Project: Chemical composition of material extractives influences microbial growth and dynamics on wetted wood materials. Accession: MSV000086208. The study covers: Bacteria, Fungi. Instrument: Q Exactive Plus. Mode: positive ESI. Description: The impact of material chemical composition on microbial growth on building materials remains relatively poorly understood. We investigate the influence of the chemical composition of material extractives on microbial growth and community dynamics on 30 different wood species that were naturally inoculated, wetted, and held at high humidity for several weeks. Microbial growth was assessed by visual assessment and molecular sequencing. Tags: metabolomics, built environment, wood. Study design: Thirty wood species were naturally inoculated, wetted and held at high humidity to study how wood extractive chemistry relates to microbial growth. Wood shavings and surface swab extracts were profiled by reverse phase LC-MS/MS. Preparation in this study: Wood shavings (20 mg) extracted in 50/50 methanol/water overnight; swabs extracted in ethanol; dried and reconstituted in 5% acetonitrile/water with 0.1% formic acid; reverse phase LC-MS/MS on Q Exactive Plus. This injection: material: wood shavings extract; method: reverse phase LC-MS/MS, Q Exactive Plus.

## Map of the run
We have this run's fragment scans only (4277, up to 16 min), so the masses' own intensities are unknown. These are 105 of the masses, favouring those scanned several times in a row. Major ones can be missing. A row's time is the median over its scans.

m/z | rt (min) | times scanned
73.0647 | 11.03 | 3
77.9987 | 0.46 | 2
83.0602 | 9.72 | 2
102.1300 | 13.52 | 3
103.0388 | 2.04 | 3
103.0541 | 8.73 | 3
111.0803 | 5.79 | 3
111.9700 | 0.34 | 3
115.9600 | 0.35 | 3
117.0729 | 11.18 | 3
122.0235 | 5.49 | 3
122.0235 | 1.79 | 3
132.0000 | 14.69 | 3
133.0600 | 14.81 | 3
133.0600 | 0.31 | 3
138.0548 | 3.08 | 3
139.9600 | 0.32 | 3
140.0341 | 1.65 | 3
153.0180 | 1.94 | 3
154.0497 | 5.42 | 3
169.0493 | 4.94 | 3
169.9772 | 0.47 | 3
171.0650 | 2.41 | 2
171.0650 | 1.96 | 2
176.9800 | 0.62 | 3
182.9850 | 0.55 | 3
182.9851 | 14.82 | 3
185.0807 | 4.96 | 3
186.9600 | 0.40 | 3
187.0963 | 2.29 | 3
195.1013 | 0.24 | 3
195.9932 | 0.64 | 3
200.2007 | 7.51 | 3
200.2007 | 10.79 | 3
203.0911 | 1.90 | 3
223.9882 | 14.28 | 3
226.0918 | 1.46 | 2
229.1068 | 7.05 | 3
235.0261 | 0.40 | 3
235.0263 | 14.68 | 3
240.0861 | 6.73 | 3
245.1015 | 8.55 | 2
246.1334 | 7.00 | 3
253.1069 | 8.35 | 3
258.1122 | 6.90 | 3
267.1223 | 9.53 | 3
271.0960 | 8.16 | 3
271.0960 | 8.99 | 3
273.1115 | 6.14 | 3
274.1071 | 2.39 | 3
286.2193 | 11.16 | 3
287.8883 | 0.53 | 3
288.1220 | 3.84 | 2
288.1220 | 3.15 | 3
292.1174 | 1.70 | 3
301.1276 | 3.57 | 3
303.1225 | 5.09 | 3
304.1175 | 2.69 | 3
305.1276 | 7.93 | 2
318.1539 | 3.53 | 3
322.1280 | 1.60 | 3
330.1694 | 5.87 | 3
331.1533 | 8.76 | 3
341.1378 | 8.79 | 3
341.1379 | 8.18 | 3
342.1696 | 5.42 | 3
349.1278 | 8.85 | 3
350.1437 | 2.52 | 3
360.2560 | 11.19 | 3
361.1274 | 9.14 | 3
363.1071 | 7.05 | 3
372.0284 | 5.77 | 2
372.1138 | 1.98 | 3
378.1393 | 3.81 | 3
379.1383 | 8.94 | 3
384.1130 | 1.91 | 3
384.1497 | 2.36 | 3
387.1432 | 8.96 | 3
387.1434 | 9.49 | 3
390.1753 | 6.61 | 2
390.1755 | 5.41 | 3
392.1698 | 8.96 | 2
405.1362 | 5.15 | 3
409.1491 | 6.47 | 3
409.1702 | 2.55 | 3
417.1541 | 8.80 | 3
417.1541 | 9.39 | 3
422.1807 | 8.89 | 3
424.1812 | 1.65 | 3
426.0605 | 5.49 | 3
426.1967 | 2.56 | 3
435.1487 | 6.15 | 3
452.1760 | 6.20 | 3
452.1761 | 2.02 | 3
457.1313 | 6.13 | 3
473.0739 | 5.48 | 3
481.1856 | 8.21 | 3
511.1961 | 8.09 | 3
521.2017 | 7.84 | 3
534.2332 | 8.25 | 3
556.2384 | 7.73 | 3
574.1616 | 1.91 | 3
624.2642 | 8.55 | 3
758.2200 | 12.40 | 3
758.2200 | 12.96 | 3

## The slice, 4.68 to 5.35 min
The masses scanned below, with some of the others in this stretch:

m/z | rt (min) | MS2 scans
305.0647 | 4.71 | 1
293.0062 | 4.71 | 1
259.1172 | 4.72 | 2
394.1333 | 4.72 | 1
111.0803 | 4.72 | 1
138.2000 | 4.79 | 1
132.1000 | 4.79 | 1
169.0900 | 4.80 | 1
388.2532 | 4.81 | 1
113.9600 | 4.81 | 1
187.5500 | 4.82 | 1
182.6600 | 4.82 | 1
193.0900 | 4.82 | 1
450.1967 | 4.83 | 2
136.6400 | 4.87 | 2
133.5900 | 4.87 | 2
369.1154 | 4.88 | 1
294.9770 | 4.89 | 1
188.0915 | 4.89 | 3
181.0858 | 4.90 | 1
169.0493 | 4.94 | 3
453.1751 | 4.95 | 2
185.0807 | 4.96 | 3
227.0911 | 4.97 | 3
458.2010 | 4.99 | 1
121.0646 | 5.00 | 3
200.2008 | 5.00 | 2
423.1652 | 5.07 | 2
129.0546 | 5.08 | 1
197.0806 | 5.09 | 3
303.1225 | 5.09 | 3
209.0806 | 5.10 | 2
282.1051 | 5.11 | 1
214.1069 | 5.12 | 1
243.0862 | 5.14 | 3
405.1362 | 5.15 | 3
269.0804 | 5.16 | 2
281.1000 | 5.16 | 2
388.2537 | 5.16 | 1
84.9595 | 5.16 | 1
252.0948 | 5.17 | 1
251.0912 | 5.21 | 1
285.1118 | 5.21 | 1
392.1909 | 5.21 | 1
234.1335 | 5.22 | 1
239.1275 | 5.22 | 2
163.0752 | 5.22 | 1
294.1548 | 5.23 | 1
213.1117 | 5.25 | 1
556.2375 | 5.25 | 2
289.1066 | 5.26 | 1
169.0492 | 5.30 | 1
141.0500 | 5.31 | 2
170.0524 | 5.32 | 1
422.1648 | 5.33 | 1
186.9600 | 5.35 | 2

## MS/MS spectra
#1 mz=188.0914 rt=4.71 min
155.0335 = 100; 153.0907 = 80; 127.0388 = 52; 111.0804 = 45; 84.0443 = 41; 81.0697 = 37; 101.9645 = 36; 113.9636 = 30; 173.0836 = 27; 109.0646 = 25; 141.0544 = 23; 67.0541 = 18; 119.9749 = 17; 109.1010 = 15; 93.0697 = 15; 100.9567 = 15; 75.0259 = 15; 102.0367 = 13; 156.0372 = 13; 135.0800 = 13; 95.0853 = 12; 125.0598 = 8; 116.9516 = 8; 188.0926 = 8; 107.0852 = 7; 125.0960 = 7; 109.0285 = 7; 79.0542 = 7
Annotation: Tentative composition C8H14NO4+. Much of the strong signal is not assigned to this ion.

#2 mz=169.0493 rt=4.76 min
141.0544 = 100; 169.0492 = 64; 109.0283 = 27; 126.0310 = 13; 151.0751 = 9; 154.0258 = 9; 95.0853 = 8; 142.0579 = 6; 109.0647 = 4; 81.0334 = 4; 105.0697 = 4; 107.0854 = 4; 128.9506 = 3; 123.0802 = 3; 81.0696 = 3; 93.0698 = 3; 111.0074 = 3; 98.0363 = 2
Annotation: The ion is C8H9O4+. (p = 1.00).
Annotated peaks:
- m/z 169.0492 C8H9O4+ (precursor)
- m/z 141.0544 C7H9O3+
- m/z 126.0310 C6H6O3+•
- m/z 109.0283 C6H5O2+
- m/z 81.0334 C5H5O+

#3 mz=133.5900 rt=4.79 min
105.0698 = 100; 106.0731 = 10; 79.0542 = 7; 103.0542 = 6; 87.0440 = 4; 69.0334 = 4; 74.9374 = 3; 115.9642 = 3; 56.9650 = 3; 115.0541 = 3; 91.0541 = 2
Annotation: No confident formula. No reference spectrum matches.

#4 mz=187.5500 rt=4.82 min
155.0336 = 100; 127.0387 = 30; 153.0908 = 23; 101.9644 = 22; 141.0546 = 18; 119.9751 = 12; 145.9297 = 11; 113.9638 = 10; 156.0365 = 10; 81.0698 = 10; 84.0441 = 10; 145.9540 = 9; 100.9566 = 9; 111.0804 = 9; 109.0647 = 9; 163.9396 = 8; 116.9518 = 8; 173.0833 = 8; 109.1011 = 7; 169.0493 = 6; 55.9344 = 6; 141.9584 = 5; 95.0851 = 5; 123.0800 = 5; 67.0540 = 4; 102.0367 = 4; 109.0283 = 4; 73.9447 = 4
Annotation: No confident formula. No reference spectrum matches.

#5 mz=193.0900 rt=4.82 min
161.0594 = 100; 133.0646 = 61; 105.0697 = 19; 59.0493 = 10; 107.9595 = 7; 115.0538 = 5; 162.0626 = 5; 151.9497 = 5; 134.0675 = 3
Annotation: Low-mass fragments fit 59.0493 C3H7O+. No confident formula. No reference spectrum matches.

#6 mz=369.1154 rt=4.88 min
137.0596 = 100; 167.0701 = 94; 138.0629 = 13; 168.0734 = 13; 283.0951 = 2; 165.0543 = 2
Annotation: Tentative composition C15H22NaO9+. (p = 0.57).
Annotated peaks:
- m/z 167.0701 C9H11O3+
- m/z 137.0596 C8H9O2+
Ranked candidates for C15H22O9 [M+Na]+:
- COc1cc(COC2OC(CO)C(O)C(O)C2O)cc(OC)c1O 13%
- none of these 87%

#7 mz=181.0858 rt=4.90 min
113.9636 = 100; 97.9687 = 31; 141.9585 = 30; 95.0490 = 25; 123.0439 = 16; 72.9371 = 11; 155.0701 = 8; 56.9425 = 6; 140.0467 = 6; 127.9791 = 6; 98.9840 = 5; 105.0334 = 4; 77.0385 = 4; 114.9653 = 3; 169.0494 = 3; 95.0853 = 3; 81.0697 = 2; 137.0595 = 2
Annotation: The ion is C10H13O3+. Much of the strong signal is not assigned to this ion.

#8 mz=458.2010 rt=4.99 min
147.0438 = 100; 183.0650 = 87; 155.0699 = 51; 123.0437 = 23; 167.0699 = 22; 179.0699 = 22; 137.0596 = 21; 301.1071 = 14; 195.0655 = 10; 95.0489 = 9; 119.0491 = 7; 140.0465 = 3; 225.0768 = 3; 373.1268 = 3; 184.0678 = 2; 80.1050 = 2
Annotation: [M+NH4]+ of C21H28O10; a weak lead is COc1cc(C(O)C(CO)Oc2c(OC)cc(C(O)C(O)CO)cc2OC)ccc1O or something close to it. (p = 0.51).
Annotated peaks:
- m/z 195.0655 C10H11O4+
- m/z 183.0650 C9H11O4+
- m/z 179.0699 C10H11O3+
- m/z 167.0699 C9H11O3+
- m/z 155.0699 C8H11O3+
- m/z 147.0438 C9H7O2+
- m/z 137.0596 C8H9O2+
- m/z 123.0437 C7H7O2+
- m/z 119.0491 C8H7O+
- m/z 95.0489 C6H7O+
Ranked candidates for C21H28O10 [M+NH4]+:
- COc1cc(C(O)C(CO)Oc2c(OC)cc(C(O)C(O)CO)cc2OC)ccc1O 31%
- none of these 69%

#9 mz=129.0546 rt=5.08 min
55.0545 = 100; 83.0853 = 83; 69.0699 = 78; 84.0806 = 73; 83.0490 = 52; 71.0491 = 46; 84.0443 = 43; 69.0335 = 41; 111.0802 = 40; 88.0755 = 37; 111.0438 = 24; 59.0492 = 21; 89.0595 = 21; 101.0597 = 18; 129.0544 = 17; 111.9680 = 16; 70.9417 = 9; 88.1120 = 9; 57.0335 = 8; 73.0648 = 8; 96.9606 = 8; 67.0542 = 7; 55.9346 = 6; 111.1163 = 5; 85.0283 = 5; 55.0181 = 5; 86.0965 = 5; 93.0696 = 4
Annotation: Mass differences fit H2O to 111.0438, CH2O2 to 83.0490, C2H4O2 to 69.0335, C2H2O3 to 55.0545. Low-mass fragments fit 111.0438 C6H7O2+, 101.0597 C5H9O2+, 89.0595 C4H9O2+, 84.0443 C4H6NO+, 83.0490 C5H7O+, 73.0648 C4H9O+, 71.0491 C4H7O+, 69.0699 C5H9+, 69.0335 C4H5O+, 67.0542 C5H7+, 59.0492 C3H7O+, 57.0335 C3H5O+, 55.0545 C4H7+. Often a marker: 89.0595 (polyethylene glycol unit), 84.0443 (glutamate or glutamine fragment); isomers are possible. No confident formula. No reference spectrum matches.

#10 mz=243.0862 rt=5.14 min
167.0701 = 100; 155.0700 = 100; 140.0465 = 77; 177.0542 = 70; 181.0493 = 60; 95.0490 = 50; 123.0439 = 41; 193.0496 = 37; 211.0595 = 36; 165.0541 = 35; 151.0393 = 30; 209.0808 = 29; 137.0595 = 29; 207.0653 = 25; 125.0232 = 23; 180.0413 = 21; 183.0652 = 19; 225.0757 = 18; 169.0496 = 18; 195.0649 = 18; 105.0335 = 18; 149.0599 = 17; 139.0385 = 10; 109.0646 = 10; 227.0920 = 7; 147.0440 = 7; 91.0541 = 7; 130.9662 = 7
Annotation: Ion C11H15O6+, likely [M+H]+ of C11H14O6; structure open. (p = 0.97).
Annotated peaks:
- m/z 225.0757 C11H13O5+
- m/z 211.0595 C10H11O5+
- m/z 207.0653 C11H11O4+
- m/z 195.0649 C10H11O4+
- m/z 193.0496 C10H9O4+
- m/z 183.0652 C9H11O4+
- m/z 181.0493 C9H9O4+
- m/z 180.0413 C9H8O4+•
- m/z 177.0542 C10H9O3+
- m/z 169.0496 C8H9O4+
- m/z 167.0701 C9H11O3+
- m/z 165.0541 C9H9O3+
- m/z 155.0700 C8H11O3+
- m/z 151.0393 C8H7O3+
- m/z 149.0599 C9H9O2+
- m/z 147.0440 C9H7O2+
- m/z 140.0465 C7H8O3+•
- m/z 139.0385 C7H7O3+
- m/z 137.0595 C8H9O2+
- m/z 125.0232 C6H5O3+
- m/z 123.0439 C7H7O2+
- m/z 109.0646 C7H9O+
- m/z 105.0335 C7H5O+
- m/z 95.0490 C6H7O+
- m/z 91.0541 C7H7+

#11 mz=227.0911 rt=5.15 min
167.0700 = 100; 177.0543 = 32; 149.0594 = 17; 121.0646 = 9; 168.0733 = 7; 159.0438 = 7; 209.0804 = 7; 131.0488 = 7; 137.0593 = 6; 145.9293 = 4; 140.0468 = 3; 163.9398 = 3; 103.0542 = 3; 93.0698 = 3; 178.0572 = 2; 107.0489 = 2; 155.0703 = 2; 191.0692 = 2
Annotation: Ion C11H15O5+, likely [M+H]+ of C11H14O5; structure open. (p = 0.98).
Annotated peaks:
- m/z 209.0804 C11H13O4+
- m/z 177.0543 C10H9O3+
- m/z 167.0700 C9H11O3+
- m/z 159.0438 C10H7O2+
- m/z 149.0594 C9H9O2+
- m/z 137.0593 C8H9O2+
- m/z 131.0488 C9H7O+
- m/z 121.0646 C8H9O+

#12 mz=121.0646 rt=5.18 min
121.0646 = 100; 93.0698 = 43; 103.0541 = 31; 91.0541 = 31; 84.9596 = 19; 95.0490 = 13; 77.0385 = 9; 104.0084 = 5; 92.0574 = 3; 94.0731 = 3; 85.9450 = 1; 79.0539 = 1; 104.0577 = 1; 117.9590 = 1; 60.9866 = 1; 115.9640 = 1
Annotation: The ion is C8H9O+. (p = 1.00).
Annotated peaks:
- m/z 121.0646 C8H9O+ (precursor)
- m/z 103.0541 C8H7+
- m/z 95.0490 C6H7O+
- m/z 93.0698 C7H9+
- m/z 91.0541 C7H7+
- m/z 77.0385 C6H5+

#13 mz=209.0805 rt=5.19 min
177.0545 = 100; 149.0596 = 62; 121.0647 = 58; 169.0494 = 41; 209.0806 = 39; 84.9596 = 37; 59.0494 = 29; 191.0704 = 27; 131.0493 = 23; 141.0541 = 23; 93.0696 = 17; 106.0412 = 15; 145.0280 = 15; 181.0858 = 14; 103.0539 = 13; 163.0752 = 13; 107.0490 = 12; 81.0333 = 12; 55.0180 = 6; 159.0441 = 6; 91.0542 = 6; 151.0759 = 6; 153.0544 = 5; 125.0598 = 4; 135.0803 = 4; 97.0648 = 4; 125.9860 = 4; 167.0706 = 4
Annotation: The ion is C11H13O4+. (p = 1.00).
Annotated peaks:
- m/z 209.0806 C11H13O4+ (precursor)
- m/z 191.0704 C11H11O3+
- m/z 181.0858 C10H13O3+
- m/z 177.0545 C10H9O3+
- m/z 169.0494 C8H9O4+
- m/z 167.0706 C9H11O3+
- m/z 163.0752 C10H11O2+
- m/z 159.0441 C10H7O2+
- m/z 153.0544 C8H9O3+
- m/z 151.0759 C9H11O2+
- m/z 149.0596 C9H9O2+
- m/z 145.0280 C9H5O2+
- m/z 141.0541 C7H9O3+
- m/z 135.0803 C9H11O+
- m/z 131.0493 C9H7O+
- m/z 125.0598 C7H9O2+
- m/z 121.0647 C8H9O+
- m/z 107.0490 C7H7O+
- m/z 106.0412 C7H6O+•
- m/z 103.0539 C8H7+
- m/z 97.0648 C6H9O+
- m/z 93.0696 C7H9+
- m/z 91.0542 C7H7+
- m/z 81.0333 C5H5O+
- m/z 59.0494 C3H7O+
- m/z 55.0180 C3H3O+

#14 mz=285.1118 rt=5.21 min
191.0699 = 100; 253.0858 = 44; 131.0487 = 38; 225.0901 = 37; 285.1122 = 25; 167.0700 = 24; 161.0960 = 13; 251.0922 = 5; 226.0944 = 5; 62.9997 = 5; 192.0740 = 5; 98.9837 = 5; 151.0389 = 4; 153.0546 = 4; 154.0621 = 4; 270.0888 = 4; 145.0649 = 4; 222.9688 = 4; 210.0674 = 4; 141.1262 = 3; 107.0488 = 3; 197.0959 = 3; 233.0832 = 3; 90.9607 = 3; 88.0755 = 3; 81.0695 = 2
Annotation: The ion is C17H17O4+. (p = 1.00).
Annotated peaks:
- m/z 285.1122 C17H17O4+ (precursor)
- m/z 253.0858 C16H13O3+
- m/z 225.0901 C15H13O2+
- m/z 191.0699 C11H11O3+
- m/z 167.0700 C9H11O3+
- m/z 161.0960 C11H13O+
- m/z 153.0546 C8H9O3+
- m/z 151.0389 C8H7O3+
- m/z 131.0487 C9H7O+

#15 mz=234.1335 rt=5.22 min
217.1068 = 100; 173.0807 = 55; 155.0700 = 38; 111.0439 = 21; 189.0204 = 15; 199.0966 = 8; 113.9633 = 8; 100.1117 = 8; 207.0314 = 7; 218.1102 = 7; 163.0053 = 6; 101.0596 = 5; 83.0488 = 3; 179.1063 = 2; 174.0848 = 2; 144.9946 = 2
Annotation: The ion is C10H20NO5+. (p = 1.00).
Annotated peaks:
- m/z 217.1068 C10H17O5+
- m/z 199.0966 C10H15O4+
- m/z 173.0807 C8H13O4+
- m/z 155.0700 C8H11O3+
- m/z 111.0439 C6H7O2+
- m/z 101.0596 C5H9O2+

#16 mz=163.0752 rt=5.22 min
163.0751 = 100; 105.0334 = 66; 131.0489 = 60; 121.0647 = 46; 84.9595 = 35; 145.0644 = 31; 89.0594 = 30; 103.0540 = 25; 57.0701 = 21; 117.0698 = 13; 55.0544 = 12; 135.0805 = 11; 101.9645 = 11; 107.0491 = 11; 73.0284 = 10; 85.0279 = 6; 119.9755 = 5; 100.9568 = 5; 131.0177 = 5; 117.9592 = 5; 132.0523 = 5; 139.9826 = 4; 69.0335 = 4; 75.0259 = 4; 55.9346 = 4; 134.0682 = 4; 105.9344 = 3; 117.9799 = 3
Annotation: The ion is C10H11O2+. (p = 1.00).
Annotated peaks:
- m/z 163.0751 C10H11O2+ (precursor)
- m/z 145.0644 C10H9O+
- m/z 135.0805 C9H11O+
- m/z 131.0489 C9H7O+
- m/z 121.0647 C8H9O+
- m/z 117.0698 C9H9+
- m/z 107.0491 C7H7O+
- m/z 105.0334 C7H5O+
- m/z 103.0540 C8H7+
- m/z 85.0279 C4H5O2+
- m/z 73.0284 C3H5O2+
- m/z 69.0335 C4H5O+
- m/z 55.0544 C4H7+

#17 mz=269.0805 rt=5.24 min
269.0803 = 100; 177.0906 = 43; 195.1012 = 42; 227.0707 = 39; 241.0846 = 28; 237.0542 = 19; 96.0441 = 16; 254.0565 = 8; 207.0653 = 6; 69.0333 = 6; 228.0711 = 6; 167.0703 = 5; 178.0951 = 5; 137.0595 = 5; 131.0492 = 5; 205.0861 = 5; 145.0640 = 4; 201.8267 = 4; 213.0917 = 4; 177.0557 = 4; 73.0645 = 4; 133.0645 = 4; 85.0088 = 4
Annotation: The ion is C16H13O4+.

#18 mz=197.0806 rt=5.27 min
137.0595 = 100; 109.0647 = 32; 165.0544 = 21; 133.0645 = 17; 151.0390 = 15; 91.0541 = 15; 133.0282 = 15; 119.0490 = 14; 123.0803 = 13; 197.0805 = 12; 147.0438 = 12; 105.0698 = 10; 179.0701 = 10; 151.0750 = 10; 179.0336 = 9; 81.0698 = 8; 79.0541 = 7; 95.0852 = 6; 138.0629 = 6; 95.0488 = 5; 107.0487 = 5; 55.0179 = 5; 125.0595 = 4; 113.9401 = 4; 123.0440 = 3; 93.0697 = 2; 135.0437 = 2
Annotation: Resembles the [M+H]+ spectrum of 1-(2,4-dihydroxy-5-methylphenyl)-2-(4-methylphenoxy)ethanone (Cc1ccc(OCC(=O)c2cc(C)c(O)cc2O)cc1, m/z 273.1121); the precursor differs by -C6H4. (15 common, 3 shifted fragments) Formula C10H12O4, [M+H]+. Treat the relationship as a lead only.
Annotated peaks:
- m/z 197.0805 C10H13O4+ (precursor)
- m/z 179.0701 C10H11O3+
- m/z 165.0544 C9H9O3+
- m/z 151.0750 C9H11O2+
- m/z 151.0390 C8H7O3+
- m/z 147.0438 C9H7O2+
- m/z 137.0595 C8H9O2+
- m/z 133.0645 C9H9O+
- m/z 125.0595 C7H9O2+
- m/z 123.0440 C7H7O2+
- m/z 119.0490 C8H7O+
- m/z 109.0647 C7H9O+
- m/z 107.0487 C7H7O+
- m/z 95.0488 C6H7O+
- m/z 93.0697 C7H9+
- m/z 91.0541 C7H7+
- m/z 81.0698 C6H9+
- m/z 79.0541 C6H7+
- m/z 55.0179 C3H3O+

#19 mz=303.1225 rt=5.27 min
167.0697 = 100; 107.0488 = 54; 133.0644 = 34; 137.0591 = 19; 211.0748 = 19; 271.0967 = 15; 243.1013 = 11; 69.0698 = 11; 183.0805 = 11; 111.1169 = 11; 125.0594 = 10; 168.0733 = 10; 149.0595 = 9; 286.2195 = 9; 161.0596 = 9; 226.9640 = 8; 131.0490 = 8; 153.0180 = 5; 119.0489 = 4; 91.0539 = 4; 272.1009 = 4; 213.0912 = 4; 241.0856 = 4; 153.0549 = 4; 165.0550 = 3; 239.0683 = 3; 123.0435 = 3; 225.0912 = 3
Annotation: Ion C17H19O5+, likely [M+H]+ of C17H18O5; structure open. (p = 0.91).
Annotated peaks:
- m/z 271.0967 C16H15O4+
- m/z 243.1013 C15H15O3+
- m/z 211.0748 C14H11O2+
- m/z 183.0805 C13H11O+
- m/z 167.0697 C9H11O3+
- m/z 161.0596 C10H9O2+
- m/z 153.0180 C7H5O4+
- m/z 149.0595 C9H9O2+
- m/z 137.0591 C8H9O2+
- m/z 133.0644 C9H9O+
- m/z 131.0490 C9H7O+
- m/z 125.0594 C7H9O2+
- m/z 119.0489 C8H7O+
- m/z 107.0488 C7H7O+
- m/z 69.0698 C5H9+

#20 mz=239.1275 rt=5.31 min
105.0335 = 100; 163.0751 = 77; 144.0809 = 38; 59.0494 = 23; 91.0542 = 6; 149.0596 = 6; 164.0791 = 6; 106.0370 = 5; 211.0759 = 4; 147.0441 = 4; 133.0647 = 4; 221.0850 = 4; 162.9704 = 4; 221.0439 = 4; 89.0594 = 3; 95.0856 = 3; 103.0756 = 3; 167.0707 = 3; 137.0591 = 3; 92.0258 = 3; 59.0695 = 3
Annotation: Ion C13H19O4+, likely [M+H]+ of C13H18O4; structure open. (p = 0.96).
Annotated peaks:
- m/z 163.0751 C10H11O2+
- m/z 149.0596 C9H9O2+
- m/z 105.0335 C7H5O+
- m/z 91.0542 C7H7+
- m/z 59.0494 C3H7O+
Ranked candidates for C13H18O4 [M+H]+:
- 2-[2-(2-methoxyethoxy)ethoxy]-1-phenylethanone, COCCOCCOCC(=O)c1ccccc1 14%
- 1-(2-hydroxypropoxy)propan-2-yl benzoate, CC(O)COCC(C)OC(=O)c1ccccc1 9%
- none of these 77%

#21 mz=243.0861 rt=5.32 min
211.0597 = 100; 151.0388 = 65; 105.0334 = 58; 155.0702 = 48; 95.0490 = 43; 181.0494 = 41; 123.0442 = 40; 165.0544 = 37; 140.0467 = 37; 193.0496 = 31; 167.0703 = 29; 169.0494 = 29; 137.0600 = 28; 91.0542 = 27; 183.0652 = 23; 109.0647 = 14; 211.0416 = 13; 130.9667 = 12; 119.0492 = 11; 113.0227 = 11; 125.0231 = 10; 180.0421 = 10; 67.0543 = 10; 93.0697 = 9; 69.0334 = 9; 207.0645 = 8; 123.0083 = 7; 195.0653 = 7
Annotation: Ion C11H15O6+, likely [M+H]+ of C11H14O6; structure open. (p = 0.97).
Annotated peaks:
- m/z 211.0597 C10H11O5+
- m/z 207.0645 C11H11O4+
- m/z 195.0653 C10H11O4+
- m/z 193.0496 C10H9O4+
- m/z 183.0652 C9H11O4+
- m/z 181.0494 C9H9O4+
- m/z 169.0494 C8H9O4+
- m/z 167.0703 C9H11O3+
- m/z 165.0544 C9H9O3+
- m/z 155.0702 C8H11O3+
- m/z 151.0388 C8H7O3+
- m/z 140.0467 C7H8O3+•
- m/z 137.0600 C8H9O2+
- m/z 125.0231 C6H5O3+
- m/z 123.0442 C7H7O2+
- m/z 119.0492 C8H7O+
- m/z 113.0227 C5H5O3+
- m/z 109.0647 C7H9O+
- m/z 105.0334 C7H5O+
- m/z 95.0490 C6H7O+
- m/z 93.0697 C7H9+
- m/z 91.0542 C7H7+
- m/z 69.0334 C4H5O+
- m/z 67.0543 C5H7+
Ranked candidates for C11H14O6 [M+H]+:
- Elenolic acid, COC(=O)C1=COC(C)C(C=O)C1CC(=O)O 15%
- COC(=O)CC1C(C(=O)O)=COC(C)C1C=O 8%
- methyl 2-hydroxy-2-(4-hydroxy-3,5-dimethoxyphenyl)acetate, COC(=O)C(O)c1cc(OC)c(O)c(OC)c1 5%
- 2,3-dihydroxy-1-(4-hydroxy-3,5-dimethoxyphenyl)propan-1-one, COc1cc(C(=O)C(O)CO)cc(OC)c1O 4%
- none of these 68%

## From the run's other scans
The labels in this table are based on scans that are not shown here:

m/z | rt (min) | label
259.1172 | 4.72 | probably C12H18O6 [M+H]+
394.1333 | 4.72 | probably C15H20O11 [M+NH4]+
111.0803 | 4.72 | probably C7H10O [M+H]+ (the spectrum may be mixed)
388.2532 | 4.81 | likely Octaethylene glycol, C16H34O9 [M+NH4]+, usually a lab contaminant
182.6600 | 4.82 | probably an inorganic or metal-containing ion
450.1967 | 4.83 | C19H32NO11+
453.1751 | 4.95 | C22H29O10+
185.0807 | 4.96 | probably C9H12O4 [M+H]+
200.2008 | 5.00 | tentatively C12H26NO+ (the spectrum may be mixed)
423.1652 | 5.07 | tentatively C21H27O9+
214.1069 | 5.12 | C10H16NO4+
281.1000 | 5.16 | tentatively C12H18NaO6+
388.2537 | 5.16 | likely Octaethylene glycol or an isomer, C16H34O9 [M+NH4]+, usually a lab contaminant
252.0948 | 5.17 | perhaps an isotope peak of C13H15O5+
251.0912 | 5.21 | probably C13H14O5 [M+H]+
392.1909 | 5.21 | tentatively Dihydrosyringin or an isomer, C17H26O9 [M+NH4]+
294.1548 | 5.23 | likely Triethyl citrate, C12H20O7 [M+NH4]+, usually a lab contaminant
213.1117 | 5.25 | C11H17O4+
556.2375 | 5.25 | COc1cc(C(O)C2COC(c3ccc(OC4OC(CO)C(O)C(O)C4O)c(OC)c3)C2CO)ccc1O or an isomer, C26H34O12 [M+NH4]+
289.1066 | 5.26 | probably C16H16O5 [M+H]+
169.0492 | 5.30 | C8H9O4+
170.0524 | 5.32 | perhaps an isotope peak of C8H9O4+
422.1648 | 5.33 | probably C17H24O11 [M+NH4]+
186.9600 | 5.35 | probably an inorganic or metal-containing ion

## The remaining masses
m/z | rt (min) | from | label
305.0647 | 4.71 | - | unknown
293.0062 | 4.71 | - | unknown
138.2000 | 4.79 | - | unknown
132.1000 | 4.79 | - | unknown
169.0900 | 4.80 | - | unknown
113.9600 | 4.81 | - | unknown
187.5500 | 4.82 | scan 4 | unknown
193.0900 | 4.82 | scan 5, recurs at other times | unknown (perhaps background, or a peak's tail)
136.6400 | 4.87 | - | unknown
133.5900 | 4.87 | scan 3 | unknown
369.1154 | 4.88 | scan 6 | tentatively C15H22NaO9+
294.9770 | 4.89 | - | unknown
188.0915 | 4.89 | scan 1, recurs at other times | tentatively C8H14NO4+ (the spectrum may be mixed) (perhaps background, or a peak's tail)
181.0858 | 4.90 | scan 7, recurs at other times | probably C10H13O3+ (the spectrum may be mixed) (perhaps background, or a peak's tail)
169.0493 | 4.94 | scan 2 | C8H9O4+
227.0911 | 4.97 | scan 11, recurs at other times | probably C11H14O5 [M+H]+ (perhaps background, or a peak's tail)
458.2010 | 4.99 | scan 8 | tentatively COc1cc(C(O)C(CO)Oc2c(OC)cc(C(O)C(O)CO)cc2OC)ccc1O or an isomer, C21H28O10 [M+NH4]+
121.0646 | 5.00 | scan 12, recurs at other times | C8H9O+ (perhaps background, or a peak's tail)
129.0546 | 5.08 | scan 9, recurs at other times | unknown (perhaps background, or a peak's tail)
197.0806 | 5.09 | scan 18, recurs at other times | probably C10H12O4 [M+H]+ (perhaps background, or a peak's tail)
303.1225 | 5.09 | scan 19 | probably C17H18O5 [M+H]+
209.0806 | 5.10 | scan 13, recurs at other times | C11H13O4+ (perhaps background, or a peak's tail)
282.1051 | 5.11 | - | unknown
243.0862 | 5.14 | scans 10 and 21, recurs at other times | probably C11H14O6 [M+H]+ (perhaps background, or a peak's tail)
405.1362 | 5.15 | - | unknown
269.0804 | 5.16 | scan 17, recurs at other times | probably C16H13O4+ (perhaps background, or a peak's tail)
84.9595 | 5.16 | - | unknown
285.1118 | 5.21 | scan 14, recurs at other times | C17H17O4+ (perhaps background, or a peak's tail)
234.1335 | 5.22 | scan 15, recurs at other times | C10H20NO5+ (perhaps background, or a peak's tail)
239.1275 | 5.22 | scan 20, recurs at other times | probably C13H18O4 [M+H]+ (perhaps background, or a peak's tail)
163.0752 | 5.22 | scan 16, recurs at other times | C10H11O2+ (perhaps background, or a peak's tail)
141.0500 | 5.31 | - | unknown